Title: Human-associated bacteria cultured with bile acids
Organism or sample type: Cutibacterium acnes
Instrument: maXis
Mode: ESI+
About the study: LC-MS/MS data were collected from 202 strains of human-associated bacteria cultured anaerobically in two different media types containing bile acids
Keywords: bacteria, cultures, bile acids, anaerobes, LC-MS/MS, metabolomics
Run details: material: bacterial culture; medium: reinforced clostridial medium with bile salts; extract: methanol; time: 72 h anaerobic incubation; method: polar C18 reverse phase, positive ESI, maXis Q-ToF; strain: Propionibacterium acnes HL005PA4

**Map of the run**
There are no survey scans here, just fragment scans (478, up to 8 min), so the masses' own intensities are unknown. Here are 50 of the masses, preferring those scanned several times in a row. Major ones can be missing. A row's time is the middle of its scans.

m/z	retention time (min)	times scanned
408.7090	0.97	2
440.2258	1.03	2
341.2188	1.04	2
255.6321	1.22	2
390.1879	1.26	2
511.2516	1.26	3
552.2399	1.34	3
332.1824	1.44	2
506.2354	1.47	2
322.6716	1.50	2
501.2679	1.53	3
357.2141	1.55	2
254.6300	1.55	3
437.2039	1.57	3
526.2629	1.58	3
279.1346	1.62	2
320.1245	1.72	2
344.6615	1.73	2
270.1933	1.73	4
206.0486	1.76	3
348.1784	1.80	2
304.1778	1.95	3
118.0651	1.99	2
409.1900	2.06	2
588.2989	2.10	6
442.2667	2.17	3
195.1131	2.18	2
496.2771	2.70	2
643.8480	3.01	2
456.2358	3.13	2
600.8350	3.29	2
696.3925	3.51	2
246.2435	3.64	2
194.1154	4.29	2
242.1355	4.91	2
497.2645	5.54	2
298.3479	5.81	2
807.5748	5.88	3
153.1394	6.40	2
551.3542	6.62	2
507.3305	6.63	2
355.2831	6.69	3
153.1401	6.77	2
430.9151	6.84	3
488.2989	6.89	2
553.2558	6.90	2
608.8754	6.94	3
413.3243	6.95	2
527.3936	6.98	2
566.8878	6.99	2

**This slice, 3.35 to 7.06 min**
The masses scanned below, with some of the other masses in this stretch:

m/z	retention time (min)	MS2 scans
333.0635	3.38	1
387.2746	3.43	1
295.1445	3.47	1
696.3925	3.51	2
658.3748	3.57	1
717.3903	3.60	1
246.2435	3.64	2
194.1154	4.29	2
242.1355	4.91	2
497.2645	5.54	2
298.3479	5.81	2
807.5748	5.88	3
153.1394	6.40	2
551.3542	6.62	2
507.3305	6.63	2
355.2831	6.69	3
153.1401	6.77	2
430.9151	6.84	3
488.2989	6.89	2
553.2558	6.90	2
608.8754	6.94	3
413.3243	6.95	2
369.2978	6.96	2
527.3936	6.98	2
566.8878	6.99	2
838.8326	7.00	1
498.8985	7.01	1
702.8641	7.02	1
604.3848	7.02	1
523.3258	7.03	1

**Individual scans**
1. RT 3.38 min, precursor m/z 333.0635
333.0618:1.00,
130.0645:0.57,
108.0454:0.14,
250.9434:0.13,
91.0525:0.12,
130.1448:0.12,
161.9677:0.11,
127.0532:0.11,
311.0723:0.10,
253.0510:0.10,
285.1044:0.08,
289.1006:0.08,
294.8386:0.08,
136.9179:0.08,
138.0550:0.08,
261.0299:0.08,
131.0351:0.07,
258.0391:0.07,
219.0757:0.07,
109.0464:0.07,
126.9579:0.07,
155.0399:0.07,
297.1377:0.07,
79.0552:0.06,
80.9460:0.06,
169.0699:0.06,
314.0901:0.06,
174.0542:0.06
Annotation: [M+Na]+ of C12H14N4O4S; probably Sulfadimethoxine, COc1cc(NS(=O)(=O)c2ccc(N)cc2)nc(OC)n1 or a near isomer. This ion alone may not settle the call.
Fragment ions:
79.0552 = C6H7+
108.0454 = C6H6NO+
127.0532 = C10H7+
130.0645 = C9H8N+
138.0550 = C7H8NO2+ (C5H6N3NaO2S lost)
155.0399 = C7H9NOS+•
169.0699 = C4H10N4NaO2+ (C8H4O2S lost)
174.0542 = C10H8NO2+ (C2H6N3NaO2S lost)
219.0757 = C11H11N2O3+ (CH3N2NaOS lost)
261.0299 = C10H10N2NaO3S+ (C2H4N2O lost)
333.0618 = C12H14N4NaO4S+ precursor

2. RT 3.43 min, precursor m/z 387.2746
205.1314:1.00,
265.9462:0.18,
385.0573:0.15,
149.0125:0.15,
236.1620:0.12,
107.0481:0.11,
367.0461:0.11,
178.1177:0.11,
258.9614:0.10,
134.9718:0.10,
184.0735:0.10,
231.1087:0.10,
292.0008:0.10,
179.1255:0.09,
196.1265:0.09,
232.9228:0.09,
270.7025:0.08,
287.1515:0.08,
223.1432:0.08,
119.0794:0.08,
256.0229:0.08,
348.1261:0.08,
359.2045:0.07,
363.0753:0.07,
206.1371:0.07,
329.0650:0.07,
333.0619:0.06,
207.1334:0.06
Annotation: Tentative composition C20H36N4NaO2+. This scan alone may not settle the call.
Fragment ions:
205.1314 = C10H18N2NaO+ (C10H18N2O lost)
223.1432 = C12H19N2O2+ (C8H17N2Na lost)
236.1620 = C12H23NNaO2+ (C8H13N3 lost)

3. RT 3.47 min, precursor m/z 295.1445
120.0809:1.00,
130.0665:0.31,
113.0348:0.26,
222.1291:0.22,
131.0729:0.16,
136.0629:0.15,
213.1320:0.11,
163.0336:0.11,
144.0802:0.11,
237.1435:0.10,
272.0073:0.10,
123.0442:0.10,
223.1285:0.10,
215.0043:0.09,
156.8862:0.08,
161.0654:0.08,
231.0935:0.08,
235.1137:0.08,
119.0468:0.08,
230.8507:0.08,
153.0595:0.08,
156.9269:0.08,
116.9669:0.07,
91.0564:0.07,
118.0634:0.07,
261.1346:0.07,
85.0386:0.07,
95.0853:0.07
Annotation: Tentative composition C18H19N2O2+.
Fragment ions:
85.0386 = C3H5N2O+
95.0853 = C7H11+
113.0348 = C4H5N2O2+ (C14H14 lost)
120.0809 = C8H10N+ (C10H9NO2 lost)
123.0442 = C7H7O2+ (C11H12N2 lost)
131.0729 = C9H9N+•
136.0629 = C7H8N2O+•
144.0802 = C10H10N+ (C8H9NO2 lost)

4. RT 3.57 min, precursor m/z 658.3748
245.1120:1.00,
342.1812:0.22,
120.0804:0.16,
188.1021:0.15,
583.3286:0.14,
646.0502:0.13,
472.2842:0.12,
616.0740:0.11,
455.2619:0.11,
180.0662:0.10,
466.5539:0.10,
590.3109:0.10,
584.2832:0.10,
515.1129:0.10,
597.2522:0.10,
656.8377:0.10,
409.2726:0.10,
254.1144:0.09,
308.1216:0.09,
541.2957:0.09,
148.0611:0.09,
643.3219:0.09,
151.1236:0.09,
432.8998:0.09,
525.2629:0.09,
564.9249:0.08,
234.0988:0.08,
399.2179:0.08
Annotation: Mass differences fit C5H8 to 590.3109. By mass alone: 151.1236 C9H15N2+, 120.0804 C8H10N+.

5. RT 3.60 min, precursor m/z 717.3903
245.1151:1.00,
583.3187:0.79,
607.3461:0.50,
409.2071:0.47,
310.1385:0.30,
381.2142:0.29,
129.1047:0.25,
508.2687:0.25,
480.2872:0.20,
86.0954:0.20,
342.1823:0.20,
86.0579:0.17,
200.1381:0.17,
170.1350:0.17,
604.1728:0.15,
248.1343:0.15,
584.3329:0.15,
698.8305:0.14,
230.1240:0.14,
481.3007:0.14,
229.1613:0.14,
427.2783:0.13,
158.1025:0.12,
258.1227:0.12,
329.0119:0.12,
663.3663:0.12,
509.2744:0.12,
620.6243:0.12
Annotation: No annotation.

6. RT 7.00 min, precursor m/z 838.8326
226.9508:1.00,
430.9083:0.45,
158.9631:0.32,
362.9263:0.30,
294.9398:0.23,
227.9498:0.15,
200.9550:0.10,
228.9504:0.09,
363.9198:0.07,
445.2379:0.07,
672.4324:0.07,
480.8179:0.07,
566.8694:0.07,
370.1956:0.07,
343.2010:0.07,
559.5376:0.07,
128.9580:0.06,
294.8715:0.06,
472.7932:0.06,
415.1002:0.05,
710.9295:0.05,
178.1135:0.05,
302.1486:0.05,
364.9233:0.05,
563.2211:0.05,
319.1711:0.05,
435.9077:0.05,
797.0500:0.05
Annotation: Reads as salt cluster ion. This scan alone may not settle the call.

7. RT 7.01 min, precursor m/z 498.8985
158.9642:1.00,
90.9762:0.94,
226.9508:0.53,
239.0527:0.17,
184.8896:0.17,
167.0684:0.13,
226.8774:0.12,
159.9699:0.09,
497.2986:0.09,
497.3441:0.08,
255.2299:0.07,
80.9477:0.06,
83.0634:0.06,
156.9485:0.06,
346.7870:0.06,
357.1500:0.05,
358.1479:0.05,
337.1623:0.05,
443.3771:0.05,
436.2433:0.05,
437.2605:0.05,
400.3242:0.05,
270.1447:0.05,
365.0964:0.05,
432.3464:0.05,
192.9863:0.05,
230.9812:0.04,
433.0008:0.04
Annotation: Reads as salt cluster ion.

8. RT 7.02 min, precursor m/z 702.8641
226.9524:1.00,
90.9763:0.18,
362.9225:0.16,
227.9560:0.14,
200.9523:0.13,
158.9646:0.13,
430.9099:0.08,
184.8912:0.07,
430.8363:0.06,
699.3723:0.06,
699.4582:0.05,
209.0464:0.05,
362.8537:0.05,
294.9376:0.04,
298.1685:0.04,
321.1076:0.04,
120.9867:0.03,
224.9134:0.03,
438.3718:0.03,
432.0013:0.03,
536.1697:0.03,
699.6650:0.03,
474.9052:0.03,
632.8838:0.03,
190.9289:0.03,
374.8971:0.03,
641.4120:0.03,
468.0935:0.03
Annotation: Reads as salt cluster ion.

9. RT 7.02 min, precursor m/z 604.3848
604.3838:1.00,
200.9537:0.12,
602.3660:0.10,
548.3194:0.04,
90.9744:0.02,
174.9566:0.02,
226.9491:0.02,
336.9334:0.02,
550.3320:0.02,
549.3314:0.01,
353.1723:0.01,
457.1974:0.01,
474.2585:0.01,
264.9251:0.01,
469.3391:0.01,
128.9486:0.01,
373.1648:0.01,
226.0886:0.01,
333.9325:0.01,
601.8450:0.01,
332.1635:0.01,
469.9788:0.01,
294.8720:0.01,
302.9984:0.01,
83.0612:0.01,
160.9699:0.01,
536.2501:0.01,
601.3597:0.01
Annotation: Mass differences fit C4H8 to 548.3194. By mass alone: 83.0612 C4H7N2+.

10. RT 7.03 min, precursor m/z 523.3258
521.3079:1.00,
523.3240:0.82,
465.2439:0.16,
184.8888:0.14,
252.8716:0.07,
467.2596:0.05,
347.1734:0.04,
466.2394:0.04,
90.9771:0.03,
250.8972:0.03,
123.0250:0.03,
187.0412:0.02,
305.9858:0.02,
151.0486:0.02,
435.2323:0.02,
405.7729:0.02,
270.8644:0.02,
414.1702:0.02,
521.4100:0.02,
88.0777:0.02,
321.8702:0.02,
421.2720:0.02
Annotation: Tentative composition C27H48NaO8+. This scan alone may not settle the call.

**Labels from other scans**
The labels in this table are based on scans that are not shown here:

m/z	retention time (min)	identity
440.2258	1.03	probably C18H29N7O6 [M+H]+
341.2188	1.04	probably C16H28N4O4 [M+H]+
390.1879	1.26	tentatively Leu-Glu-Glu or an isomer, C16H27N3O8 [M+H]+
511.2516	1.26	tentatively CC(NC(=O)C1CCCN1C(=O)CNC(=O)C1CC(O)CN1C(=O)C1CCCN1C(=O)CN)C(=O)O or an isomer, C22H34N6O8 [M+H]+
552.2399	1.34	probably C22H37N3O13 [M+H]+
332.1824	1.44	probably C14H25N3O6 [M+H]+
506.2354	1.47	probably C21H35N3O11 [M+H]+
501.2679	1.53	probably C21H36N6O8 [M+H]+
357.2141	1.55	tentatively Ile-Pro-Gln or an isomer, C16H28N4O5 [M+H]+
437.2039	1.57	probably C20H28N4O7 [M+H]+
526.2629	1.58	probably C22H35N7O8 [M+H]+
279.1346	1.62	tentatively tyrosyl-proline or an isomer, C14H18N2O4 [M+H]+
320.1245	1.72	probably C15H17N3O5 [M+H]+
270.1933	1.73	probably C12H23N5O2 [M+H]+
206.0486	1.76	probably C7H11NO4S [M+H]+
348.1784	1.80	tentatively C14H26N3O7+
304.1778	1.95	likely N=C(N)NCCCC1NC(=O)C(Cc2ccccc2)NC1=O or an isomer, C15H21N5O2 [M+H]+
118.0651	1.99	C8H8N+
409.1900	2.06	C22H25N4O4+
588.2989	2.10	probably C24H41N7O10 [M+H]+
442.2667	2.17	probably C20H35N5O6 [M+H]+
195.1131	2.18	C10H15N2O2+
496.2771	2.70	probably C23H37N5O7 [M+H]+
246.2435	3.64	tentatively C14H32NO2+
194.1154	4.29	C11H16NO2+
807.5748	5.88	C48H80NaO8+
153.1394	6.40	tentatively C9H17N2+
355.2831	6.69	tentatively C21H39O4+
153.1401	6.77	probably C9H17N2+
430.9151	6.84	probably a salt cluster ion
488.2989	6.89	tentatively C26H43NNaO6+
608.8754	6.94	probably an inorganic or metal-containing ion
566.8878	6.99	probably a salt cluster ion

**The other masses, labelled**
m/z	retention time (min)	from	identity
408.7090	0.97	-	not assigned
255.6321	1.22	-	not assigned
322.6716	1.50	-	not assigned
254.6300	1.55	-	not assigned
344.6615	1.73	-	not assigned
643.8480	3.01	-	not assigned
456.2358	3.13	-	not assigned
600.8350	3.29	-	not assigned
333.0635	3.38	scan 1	likely Sulfadimethoxine or an isomer, C12H14N4O4S [M+Na]+, often an added standard
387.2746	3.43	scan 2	tentatively C20H36N4NaO2+
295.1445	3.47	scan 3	tentatively C18H19N2O2+
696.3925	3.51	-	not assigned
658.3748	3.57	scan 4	not assigned
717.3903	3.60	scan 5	not assigned
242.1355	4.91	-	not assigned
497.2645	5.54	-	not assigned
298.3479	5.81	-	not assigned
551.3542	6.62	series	probably a PEG-type polymer or detergent, one of a series with steps of C2H4O
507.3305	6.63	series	probably a PEG-type polymer or detergent, one of a series with steps of C2H4O
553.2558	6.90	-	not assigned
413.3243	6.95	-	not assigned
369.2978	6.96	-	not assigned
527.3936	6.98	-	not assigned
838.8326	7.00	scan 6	probably a salt cluster ion
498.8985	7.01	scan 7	probably a salt cluster ion
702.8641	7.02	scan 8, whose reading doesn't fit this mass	not assigned
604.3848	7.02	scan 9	not assigned
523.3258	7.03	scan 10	tentatively C27H48NaO8+